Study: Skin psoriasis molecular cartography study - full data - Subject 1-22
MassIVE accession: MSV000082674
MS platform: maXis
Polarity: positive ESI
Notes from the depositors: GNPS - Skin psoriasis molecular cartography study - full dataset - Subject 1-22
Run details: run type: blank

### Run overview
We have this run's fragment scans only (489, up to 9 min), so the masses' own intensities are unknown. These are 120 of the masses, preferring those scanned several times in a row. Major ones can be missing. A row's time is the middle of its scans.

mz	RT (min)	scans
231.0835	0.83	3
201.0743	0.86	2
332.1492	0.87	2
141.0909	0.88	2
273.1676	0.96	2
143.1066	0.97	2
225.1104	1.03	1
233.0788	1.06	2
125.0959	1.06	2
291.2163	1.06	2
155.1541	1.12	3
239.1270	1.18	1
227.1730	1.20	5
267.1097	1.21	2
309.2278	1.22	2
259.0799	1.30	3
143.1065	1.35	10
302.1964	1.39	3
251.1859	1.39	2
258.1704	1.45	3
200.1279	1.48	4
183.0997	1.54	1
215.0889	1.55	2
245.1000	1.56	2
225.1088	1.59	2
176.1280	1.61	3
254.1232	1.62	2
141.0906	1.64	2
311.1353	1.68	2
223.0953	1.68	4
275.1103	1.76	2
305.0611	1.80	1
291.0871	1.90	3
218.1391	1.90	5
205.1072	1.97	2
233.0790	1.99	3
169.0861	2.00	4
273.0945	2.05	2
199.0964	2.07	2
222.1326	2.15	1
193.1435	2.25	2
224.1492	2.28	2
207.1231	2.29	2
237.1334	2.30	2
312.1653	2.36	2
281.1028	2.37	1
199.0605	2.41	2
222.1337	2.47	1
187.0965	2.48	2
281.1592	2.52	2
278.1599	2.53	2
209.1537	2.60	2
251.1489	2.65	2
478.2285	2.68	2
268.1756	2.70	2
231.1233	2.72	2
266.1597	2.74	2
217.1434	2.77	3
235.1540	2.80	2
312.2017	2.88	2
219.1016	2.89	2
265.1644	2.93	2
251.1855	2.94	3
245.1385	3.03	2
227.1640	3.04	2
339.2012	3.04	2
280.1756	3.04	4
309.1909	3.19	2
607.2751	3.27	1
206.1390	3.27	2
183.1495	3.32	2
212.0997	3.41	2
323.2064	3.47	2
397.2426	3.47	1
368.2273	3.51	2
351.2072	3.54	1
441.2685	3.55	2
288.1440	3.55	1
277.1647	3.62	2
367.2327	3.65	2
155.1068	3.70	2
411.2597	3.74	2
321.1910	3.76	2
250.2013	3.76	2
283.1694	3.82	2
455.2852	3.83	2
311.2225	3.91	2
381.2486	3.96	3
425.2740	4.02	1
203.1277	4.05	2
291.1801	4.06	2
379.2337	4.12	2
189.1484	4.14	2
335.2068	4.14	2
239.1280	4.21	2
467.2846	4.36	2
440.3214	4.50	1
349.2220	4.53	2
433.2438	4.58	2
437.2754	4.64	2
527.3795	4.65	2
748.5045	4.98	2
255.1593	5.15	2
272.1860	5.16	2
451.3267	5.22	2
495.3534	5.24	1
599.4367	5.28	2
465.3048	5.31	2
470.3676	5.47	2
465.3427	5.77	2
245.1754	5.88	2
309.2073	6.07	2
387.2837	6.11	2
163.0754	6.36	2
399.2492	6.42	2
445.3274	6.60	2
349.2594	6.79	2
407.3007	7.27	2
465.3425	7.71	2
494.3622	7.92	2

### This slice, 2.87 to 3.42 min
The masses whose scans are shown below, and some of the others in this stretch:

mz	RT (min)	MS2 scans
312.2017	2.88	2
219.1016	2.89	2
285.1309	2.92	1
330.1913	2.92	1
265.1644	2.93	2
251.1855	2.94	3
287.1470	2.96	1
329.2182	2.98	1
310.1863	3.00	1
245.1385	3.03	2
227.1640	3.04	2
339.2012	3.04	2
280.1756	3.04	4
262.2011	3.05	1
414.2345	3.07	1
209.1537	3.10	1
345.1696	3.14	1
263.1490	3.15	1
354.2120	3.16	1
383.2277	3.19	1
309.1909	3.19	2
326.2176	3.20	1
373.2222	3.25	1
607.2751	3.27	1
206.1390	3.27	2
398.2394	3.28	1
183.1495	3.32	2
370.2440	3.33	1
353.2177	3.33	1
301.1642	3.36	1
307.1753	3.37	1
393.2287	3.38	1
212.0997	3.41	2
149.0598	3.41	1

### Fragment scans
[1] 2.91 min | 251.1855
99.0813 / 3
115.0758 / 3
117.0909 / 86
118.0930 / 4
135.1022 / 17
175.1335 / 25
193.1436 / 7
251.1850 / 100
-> Likely formula C12H26O5 ([M+H]+, ion C12H27O5+). Confidence 0.97. Likely class: Organooxygen compounds.
Structure candidates for C12H26O5 [M+H]+, most likely first: 29% CC(O)COCC(C)OC(C)COCC(C)O; 18% Tetrapropylene glycol, CC(O)COC(C)COC(C)COC(C)CO; 17% CC(O)COC(C)COCC(C)OCC(C)O; 9% 1-[2-[2-(2-hydroxypropoxy)propoxy]propoxy]propan-2-ol, CC(O)COCC(C)OCC(C)OCC(C)O; 9% 3-[3-[3-(3-hydroxypropoxy)propoxy]propoxy]propan-1-ol, OCCCOCCCOCCCOCCCO; 18% none of these
Peaks: 251.1850 precursor; 193.1436 C9H21O4+ (C3H6O lost); 175.1335 C9H19O3+ (C3H8O2 lost); 135.1022 C6H15O3+; 117.0909 C6H13O2+

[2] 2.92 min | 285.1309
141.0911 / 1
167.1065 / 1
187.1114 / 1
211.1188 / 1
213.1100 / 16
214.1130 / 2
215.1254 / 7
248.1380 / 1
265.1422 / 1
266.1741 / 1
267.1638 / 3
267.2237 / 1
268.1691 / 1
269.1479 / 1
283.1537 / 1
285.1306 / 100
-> Likely formula C12H22O6 ([M+Na]+, ion C12H22NaO6+). Confidence 0.92. Likely class: Carboxylic acids and derivatives.
Peaks: 285.1306 precursor; 215.1254 C9H20NaO4+ (C3H2O2 lost); 213.1100 C9H18NaO4+ (C3H4O2 lost); 167.1065 C10H15O2+; 141.0911 C8H13O2+

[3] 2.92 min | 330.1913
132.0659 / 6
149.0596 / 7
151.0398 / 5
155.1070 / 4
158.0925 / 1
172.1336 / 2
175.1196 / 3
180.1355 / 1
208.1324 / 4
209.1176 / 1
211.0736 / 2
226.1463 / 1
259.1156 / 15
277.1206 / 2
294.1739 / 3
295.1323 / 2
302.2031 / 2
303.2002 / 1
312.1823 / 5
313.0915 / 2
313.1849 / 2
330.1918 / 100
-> Tentative composition C16H28NO6+. Confidence 0.51.
Peaks: 330.1918 precursor; 312.1823 C16H26NO5+ (H2O lost); 259.1156 C12H19O6+ (C4H9N lost); 209.1176 C12H17O3+; 208.1324 C12H18NO2+; 172.1336 C9H18NO2+; 155.1070 C9H15O2+; 151.0398 C8H7O3+; 149.0596 C9H9O2+; 132.0659 C5H10NO3+

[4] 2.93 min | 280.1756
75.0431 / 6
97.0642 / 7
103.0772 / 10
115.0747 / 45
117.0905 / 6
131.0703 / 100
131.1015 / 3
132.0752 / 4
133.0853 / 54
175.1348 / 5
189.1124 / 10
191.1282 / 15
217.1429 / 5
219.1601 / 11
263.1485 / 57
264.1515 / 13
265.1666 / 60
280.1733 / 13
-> Likely formula C12H22O6 ([M+NH4]+, ion C12H26NO6+). Confidence 0.95.
Peaks: 280.1733 precursor; 263.1485 C12H23O6+ (NH3 lost); 219.1601 C11H23O4+ (CH3NO2 lost); 217.1429 C11H21O4+ (CH5NO2 lost); 191.1282 C9H19O4+ (C3H7NO2 lost); 189.1124 C9H17O4+ (C3H9NO2 lost); 133.0853 C6H13O3+; 131.0703 C6H11O3+; 117.0905 C6H13O2+; 115.0747 C6H11O2+; 97.0642 C6H9O+; 75.0431 C3H7O2+

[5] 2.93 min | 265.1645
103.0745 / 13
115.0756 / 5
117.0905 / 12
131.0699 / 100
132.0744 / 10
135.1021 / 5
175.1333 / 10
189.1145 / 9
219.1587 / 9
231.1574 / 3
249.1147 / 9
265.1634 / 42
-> Tentative composition C12H25O6+. Confidence 0.61.
Structure candidates for C12H24O6 [M+H]+, most likely first: 9% CC(O)COC(C)COC(C)COC(C)C(=O)O (in silico); 7% 2-[2-(2-hydroxypropoxy)propoxy]propyl 2-hydroxypropanoate, CC(O)COC(C)COC(C)COC(=O)C(C)O; 3% 18-Crown-6, C1COCCOCCOCCOCCOCCO1; 81% none of these
Peaks: 265.1634 precursor; 219.1587 C11H23O4+ (CH2O2 lost); 175.1333 C9H19O3+ (C3H6O3 lost); 135.1021 C6H15O3+; 131.0699 C6H11O3+; 117.0905 C6H13O2+; 115.0756 C6H11O2+; 103.0745 C5H11O2+

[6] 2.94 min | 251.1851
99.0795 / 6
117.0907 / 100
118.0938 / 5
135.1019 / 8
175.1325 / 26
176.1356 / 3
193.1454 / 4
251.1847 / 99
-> Likely formula C12H26O5 ([M+H]+, ion C12H27O5+). Confidence 0.99. Likely class: Organooxygen compounds.
Structure candidates for C12H26O5 [M+H]+, most likely first: 29% CC(O)COCC(C)OC(C)COCC(C)O; 18% Tetrapropylene glycol, CC(O)COC(C)COC(C)COC(C)CO; 17% CC(O)COC(C)COCC(C)OCC(C)O; 9% 1-[2-[2-(2-hydroxypropoxy)propoxy]propoxy]propan-2-ol, CC(O)COCC(C)OCC(C)OCC(C)O; 9% 3-[3-[3-(3-hydroxypropoxy)propoxy]propoxy]propan-1-ol, OCCCOCCCOCCCOCCCO; 18% none of these
Peaks: 251.1847 precursor; 175.1325 C9H19O3+ (C3H8O2 lost); 135.1019 C6H15O3+; 117.0907 C6H13O2+; 99.0795 C6H11O+

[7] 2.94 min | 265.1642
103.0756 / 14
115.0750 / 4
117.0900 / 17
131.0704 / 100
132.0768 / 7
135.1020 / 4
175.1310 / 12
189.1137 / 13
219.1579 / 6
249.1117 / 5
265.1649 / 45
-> Likely formula C12H24O6 ([M+H]+, ion C12H25O6+). Confidence 0.97.
Structure candidates for C12H24O6 [M+H]+, most likely first: 14% CC(O)COC(C)COC(C)COC(C)C(=O)O (in silico); 5% 2-[2-(2-hydroxypropoxy)propoxy]propyl 2-hydroxypropanoate, CC(O)COC(C)COC(C)COC(=O)C(C)O; 4% CC(CO)OCC(C)OCC(C)OCC(O)C=O; 77% none of these
Peaks: 265.1649 precursor; 219.1579 C11H23O4+ (CH2O2 lost); 135.1020 C6H15O3+; 131.0704 C6H11O3+; 117.0900 C6H13O2+; 115.0750 C6H11O2+; 103.0756 C5H11O2+

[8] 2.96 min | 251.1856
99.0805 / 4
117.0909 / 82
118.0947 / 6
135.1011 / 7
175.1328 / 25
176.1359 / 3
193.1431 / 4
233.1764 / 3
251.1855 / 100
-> Likely formula C12H26O5 ([M+H]+, ion C12H27O5+). Confidence 0.99. Likely class: Organooxygen compounds.
Structure candidates for C12H26O5 [M+H]+, most likely first: 29% CC(O)COCC(C)OC(C)COCC(C)O; 18% Tetrapropylene glycol, CC(O)COC(C)COC(C)COC(C)CO; 17% CC(O)COC(C)COCC(C)OCC(C)O; 9% 1-[2-[2-(2-hydroxypropoxy)propoxy]propoxy]propan-2-ol, CC(O)COCC(C)OCC(C)OCC(C)O; 9% 3-[3-[3-(3-hydroxypropoxy)propoxy]propoxy]propan-1-ol, OCCCOCCCOCCCOCCCO; 18% none of these
Peaks: 251.1855 precursor; 193.1431 C9H21O4+ (C3H6O lost); 175.1328 C9H19O3+ (C3H8O2 lost); 135.1011 C6H15O3+; 117.0909 C6H13O2+; 99.0805 C6H11O+

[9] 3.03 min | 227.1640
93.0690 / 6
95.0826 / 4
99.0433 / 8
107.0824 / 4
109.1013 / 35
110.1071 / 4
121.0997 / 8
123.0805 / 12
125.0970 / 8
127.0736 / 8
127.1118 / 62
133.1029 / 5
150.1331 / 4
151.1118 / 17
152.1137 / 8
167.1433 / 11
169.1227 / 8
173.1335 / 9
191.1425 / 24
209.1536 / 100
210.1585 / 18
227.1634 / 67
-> Ion formula C13H23O3+; adduct and structure open. Confidence 1.00.
Peaks: 227.1634 precursor; 209.1536 C13H21O2+ (H2O lost); 191.1425 C13H19O+ (2 H2O lost); 173.1335 C13H17+ (3 H2O lost); 169.1227 C10H17O2+ (C3H6O lost); 167.1433 C11H19O+ (C2H4O2 lost); 151.1118 C10H15O+ (C3H8O2 lost); 127.1118 C8H15O+; 125.0970 C8H13O+; 123.0805 C8H11O+; 109.1013 C8H13+; 99.0433 C5H7O2+; 93.0690 C7H9+

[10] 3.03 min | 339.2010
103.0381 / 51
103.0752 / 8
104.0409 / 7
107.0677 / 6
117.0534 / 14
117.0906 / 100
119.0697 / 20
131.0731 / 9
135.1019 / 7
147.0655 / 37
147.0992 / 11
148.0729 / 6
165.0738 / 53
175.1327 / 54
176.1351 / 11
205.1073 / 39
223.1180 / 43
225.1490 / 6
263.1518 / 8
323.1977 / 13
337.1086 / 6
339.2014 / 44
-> Likely formula C15H30O8 ([M+H]+, ion C15H31O8+). Confidence 0.95.
Peaks: 339.2014 precursor; 225.1490 C13H21O3+; 223.1180 C9H19O6+; 205.1073 C9H17O5+; 175.1327 C9H19O3+; 147.0655 C6H11O4+; 135.1019 C6H15O3+; 119.0697 C5H11O3+; 117.0906 C6H13O2+; 117.0534 C5H9O3+; 103.0752 C5H11O2+; 103.0381 C4H7O3+

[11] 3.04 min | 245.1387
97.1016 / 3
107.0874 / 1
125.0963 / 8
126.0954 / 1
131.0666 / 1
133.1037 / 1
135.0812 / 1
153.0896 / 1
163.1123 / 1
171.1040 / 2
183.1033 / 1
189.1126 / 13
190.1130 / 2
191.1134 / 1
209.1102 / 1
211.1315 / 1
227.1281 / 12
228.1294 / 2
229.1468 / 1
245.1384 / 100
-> Appears at about the same time as scan 4, and the two masses fit one molecule, C12H22O6, as [M+NH4]+ there and [M+H-H2O]+ here. That would make the ion C12H21O5+.
Peaks: 245.1384 precursor; 227.1281 C12H19O4+ (H2O lost); 189.1126 C9H17O4+ (C3H4O lost); 163.1123 C11H15O+; 135.0812 C9H11O+; 125.0963 C8H13O+; 97.1016 C7H13+

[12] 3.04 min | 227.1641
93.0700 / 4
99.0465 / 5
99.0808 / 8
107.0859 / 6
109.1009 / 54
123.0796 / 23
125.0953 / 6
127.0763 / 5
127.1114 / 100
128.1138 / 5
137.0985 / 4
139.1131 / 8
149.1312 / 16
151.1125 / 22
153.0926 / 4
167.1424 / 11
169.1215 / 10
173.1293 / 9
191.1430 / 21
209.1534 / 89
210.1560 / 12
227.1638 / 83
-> Ion formula C13H23O3+; adduct and structure open. Confidence 1.00.
Peaks: 227.1638 precursor; 209.1534 C13H21O2+ (H2O lost); 191.1430 C13H19O+ (2 H2O lost); 169.1215 C10H17O2+ (C3H6O lost); 167.1424 C11H19O+ (C2H4O2 lost); 151.1125 C10H15O+ (C3H8O2 lost); 149.1312 C11H17+ (C2H6O3 lost); 127.1114 C8H15O+; 127.0763 C7H11O2+; 125.0953 C8H13O+; 123.0796 C8H11O+; 109.1009 C8H13+; 107.0859 C8H11+; 99.0808 C6H11O+; 93.0700 C7H9+

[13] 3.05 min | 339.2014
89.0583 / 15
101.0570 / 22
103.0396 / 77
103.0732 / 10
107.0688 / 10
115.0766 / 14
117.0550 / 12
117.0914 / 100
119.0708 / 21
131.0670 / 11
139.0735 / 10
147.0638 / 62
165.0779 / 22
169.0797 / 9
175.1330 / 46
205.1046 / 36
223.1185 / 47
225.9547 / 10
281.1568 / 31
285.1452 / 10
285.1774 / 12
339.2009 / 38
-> Tentative formulas, best first: C15H31O8+, score 0.52. Top candidate: [M+H]+ of C15H30O8. If C15H31O8+: peaks explained: 223.1185 C9H19O6+, 175.1330 C9H19O3+, 147.0638 C6H11O4+, 119.0708 C5H11O3+, 117.0914 C6H13O2+, 117.0550 C5H9O3+, 103.0396 C4H7O3+. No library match.

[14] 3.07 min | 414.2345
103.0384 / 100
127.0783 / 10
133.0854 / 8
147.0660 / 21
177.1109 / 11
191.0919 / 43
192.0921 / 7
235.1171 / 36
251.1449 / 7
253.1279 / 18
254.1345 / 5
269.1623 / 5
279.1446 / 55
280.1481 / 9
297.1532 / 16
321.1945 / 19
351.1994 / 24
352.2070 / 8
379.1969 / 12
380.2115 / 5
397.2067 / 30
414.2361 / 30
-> Likely formula C17H32O10 ([M+NH4]+, ion C17H36NO10+). Confidence 0.95. Likely class: Carboxylic acids and derivatives.
Peaks: 414.2361 precursor; 397.2067 C17H33O10+ (NH3 lost); 379.1969 C17H31O9+ (H2O + NH3 lost); 351.1994 C16H31O8+ (CH5NO2 lost); 297.1532 C12H25O8+; 279.1446 C12H23O7+; 253.1279 C10H21O7+; 235.1171 C10H19O6+; 191.0919 C8H15O5+; 177.1109 C8H17O4+; 147.0660 C6H11O4+; 133.0854 C6H13O3+; 103.0384 C4H7O3+

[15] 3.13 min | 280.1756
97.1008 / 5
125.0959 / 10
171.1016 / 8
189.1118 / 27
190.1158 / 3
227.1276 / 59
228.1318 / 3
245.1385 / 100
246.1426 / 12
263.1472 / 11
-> Tentative: MG 9:1;O2 (C12H22O6, [M+NH4]+). The places of the oxygens and of any double bond are not determined. Belongs to monoacylglycerol.
Peaks: 263.1472 C12H23O6+ (NH3 lost); 245.1385 C12H21O5+ (H2O + NH3 lost); 227.1276 C12H19O4+ (2 H2O + NH3 lost); 171.1016 C9H15O3+; 125.0959 C8H13O+

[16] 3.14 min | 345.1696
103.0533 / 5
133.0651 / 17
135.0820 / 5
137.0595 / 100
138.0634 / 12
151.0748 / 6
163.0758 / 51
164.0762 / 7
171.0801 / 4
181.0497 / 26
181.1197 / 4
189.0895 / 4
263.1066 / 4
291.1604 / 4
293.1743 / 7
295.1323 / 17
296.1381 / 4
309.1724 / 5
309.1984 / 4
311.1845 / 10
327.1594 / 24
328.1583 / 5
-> Ion formula C20H25O5+; adduct and structure open. Confidence 1.00. Likely class: Dibenzylbutane lignans.
Peaks: 327.1594 C20H23O4+ (H2O lost); 295.1323 C19H19O3+; 291.1604 C17H23O4+ (C3H2O lost); 263.1066 C18H15O2+; 181.0497 C9H9O4+; 163.0758 C10H11O2+; 151.0748 C9H11O2+; 137.0595 C8H9O2+; 133.0651 C9H9O+; 103.0533 C8H7+

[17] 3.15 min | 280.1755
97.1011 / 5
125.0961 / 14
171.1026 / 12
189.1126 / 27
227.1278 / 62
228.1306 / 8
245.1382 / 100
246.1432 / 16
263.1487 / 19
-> A weak lead: MG 9:1;O2, C12H22O6, [M+NH4]+. Confidence 0.55.
Peaks: 263.1487 C12H23O6+ (NH3 lost); 245.1382 C12H21O5+ (H2O + NH3 lost); 227.1278 C12H19O4+ (2 H2O + NH3 lost); 189.1126 C9H17O4+ (C3H9NO2 lost); 171.1026 C9H15O3+; 125.0961 C8H13O+; 97.1011 C7H13+

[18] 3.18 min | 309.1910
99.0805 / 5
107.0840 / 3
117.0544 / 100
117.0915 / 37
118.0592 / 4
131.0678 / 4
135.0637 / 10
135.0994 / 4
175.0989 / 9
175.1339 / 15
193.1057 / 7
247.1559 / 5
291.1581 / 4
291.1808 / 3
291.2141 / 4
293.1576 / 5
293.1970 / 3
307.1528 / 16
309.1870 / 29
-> Likely formula C14H28O7 ([M+H]+, ion C14H29O7+). Confidence 0.93.
Peaks: 309.1870 precursor; 293.1576 C13H25O7+ (CH4 lost); 193.1057 C8H17O5+; 175.1339 C9H19O3+; 117.0915 C6H13O2+; 117.0544 C5H9O3+; 99.0805 C6H11O+

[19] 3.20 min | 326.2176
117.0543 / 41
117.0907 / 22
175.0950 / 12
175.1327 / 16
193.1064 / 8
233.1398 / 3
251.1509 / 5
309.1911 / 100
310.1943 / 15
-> Elutes with scan 18, and the two masses fit one molecule, C14H28O7, as [M+H]+ there and [M+NH4]+ here. That would make the ion C14H32NO7+.
Peaks: 309.1911 C14H29O7+ (NH3 lost); 193.1064 C8H17O5+; 175.1327 C9H19O3+; 175.0950 C8H15O4+; 117.0907 C6H13O2+; 117.0543 C5H9O3+

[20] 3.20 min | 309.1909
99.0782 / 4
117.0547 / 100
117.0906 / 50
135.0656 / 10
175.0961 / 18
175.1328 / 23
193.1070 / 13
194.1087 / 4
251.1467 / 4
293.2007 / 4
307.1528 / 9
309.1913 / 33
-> Likely formula C14H28O7 ([M+H]+, ion C14H29O7+). Confidence 0.96.
Peaks: 309.1913 precursor; 193.1070 C8H17O5+; 175.1328 C9H19O3+; 175.0961 C8H15O4+; 135.0656 C5H11O4+; 117.0906 C6H13O2+; 117.0547 C5H9O3+

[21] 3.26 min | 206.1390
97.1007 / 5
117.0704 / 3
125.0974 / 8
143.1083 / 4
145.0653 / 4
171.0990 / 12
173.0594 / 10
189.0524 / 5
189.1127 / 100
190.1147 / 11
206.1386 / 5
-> Tentative composition C9H20NO4+. This ion alone may not settle the call. Confidence 0.75.
Peaks: 206.1386 precursor; 189.1127 C9H17O4+ (NH3 lost); 97.1007 C7H13+

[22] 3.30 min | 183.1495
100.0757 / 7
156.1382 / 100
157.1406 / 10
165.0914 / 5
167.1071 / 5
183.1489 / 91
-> Likely formula C10H18N2O ([M+H]+, ion C10H19N2O+). Confidence 0.96.
Peaks: 183.1489 precursor; 156.1382 C9H18NO+ (HCN lost); 100.0757 C5H10NO+ (C5H9N lost)

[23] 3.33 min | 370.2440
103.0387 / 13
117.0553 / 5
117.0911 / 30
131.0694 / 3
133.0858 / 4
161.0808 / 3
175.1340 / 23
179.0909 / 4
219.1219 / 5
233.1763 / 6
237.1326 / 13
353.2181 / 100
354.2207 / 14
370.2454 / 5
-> Likely formula C16H32O8 ([M+NH4]+, ion C16H36NO8+). Confidence 0.96.
Peaks: 370.2454 precursor; 353.2181 C16H33O8+ (NH3 lost); 237.1326 C10H21O6+; 233.1763 C12H25O4+; 179.0909 C7H15O5+; 175.1340 C9H19O3+; 133.0858 C6H13O3+; 117.0911 C6H13O2+; 117.0553 C5H9O3+; 103.0387 C4H7O3+

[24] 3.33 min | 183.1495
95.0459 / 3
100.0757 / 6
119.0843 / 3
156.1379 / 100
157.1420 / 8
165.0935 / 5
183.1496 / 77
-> Tentative composition C10H19N2O+. This spectrum alone may not be enough to confirm it. Confidence 0.69.
Peaks: 183.1496 precursor; 156.1379 C9H18NO+ (HCN lost); 100.0757 C5H10NO+ (C5H9N lost)

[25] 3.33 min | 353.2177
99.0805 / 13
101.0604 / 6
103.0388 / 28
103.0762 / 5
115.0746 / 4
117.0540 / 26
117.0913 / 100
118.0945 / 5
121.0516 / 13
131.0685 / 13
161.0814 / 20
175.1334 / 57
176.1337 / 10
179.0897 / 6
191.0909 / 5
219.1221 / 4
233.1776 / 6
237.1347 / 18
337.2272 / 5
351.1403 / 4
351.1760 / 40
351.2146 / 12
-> Appears at about the same time as scan 23, and the two masses fit one molecule, C16H32O8, as [M+NH4]+ there and [M+H]+ here. That would make the ion C16H33O8+.
Peaks: 237.1347 C10H21O6+; 219.1221 C10H19O5+; 191.0909 C8H15O5+; 175.1334 C9H19O3+; 161.0814 C7H13O4+; 117.0913 C6H13O2+; 117.0540 C5H9O3+; 103.0762 C5H11O2+; 103.0388 C4H7O3+; 101.0604 C5H9O2+; 99.0805 C6H11O+

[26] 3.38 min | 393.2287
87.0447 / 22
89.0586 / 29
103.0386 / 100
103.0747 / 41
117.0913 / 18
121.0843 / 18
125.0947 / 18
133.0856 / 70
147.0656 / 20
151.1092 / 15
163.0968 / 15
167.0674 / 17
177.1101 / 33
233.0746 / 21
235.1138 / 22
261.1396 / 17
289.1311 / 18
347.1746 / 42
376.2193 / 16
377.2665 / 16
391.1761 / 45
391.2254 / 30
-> Low-mass fragments fit 103.0386 C4H7O3+, 89.0586 C4H9O2+, 87.0447 C4H7O2+. No formula scored well. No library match.

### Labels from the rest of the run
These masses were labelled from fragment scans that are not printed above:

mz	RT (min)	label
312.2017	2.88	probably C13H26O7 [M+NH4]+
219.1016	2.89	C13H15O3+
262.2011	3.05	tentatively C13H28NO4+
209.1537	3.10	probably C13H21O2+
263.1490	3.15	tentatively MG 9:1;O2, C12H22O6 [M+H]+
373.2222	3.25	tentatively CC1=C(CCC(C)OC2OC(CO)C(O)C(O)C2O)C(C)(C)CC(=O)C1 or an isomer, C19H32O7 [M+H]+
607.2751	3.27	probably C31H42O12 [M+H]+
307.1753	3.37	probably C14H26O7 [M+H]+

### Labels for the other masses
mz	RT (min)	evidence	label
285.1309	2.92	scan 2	probably C12H22O6 [M+Na]+
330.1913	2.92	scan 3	tentatively C16H28NO6+
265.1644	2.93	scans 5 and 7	probably C12H24O6 [M+H]+, in a PEG-type series, so probably a contaminant
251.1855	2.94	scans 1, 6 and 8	probably C12H26O5 [M+H]+
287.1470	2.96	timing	probably [M+Na]+ of the molecule that gives 265.1644 (C12H24O6), in a PEG-type series, so probably a contaminant
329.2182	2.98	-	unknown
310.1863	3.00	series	likely a PEG-type polymer or detergent, in a series 44.026 Da apart in neutral mass
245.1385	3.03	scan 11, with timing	probably [M+H-H2O]+ of the molecule that gives 280.1756 (tentatively MG 9:1;O2 or an isomer)
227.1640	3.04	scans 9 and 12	C13H23O3+
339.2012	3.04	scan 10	probably C15H30O8 [M+H]+
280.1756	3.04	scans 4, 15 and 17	tentatively MG 9:1;O2 or an isomer, C12H22O6 [M+NH4]+
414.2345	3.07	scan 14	probably C17H32O10 [M+NH4]+
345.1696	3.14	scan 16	C20H25O5+
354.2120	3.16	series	likely a PEG-type polymer or detergent, in a series 44.026 Da apart in neutral mass
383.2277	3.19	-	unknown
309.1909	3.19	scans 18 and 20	probably C14H28O7 [M+H]+, in a PEG-type series, so probably a contaminant
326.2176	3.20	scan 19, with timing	probably [M+NH4]+ of the molecule that gives 309.1909 (C14H28O7), in a PEG-type series, so probably a contaminant
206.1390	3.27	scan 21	tentatively C9H20NO4+
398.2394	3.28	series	likely a PEG-type polymer or detergent, in a series 44.026 Da apart in neutral mass
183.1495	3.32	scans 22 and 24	probably C10H18N2O [M+H]+
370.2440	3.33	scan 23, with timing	probably [M+NH4]+ of the molecule that gives 353.2177 (C16H32O8), in a PEG-type series, so probably a contaminant
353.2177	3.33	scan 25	probably C16H32O8 [M+H]+, in a PEG-type series, so probably a contaminant
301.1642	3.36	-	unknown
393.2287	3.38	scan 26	unknown
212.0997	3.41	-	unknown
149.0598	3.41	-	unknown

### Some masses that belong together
- At 2.93 min, 2 masses probably come from one molecule, C12H24O6, in a PEG-type series, so probably a contaminant: 265.1644 [M+H]+ and 287.1470 [M+Na]+.
- At 3.04 min, 2 masses probably come from one molecule, tentatively MG 9:1;O2 or an isomer (C12H22O6): 280.1756 [M+NH4]+ and 245.1385 [M+H-H2O]+.
- At 3.19 min, 2 masses probably come from one molecule, C14H28O7, in a PEG-type series, so probably a contaminant: 309.1909 [M+H]+ and 326.2176 [M+NH4]+.
- At 3.33 min, 2 masses probably come from one molecule, C16H32O8, in a PEG-type series, so probably a contaminant: 353.2177 [M+H]+ and 370.2440 [M+NH4]+.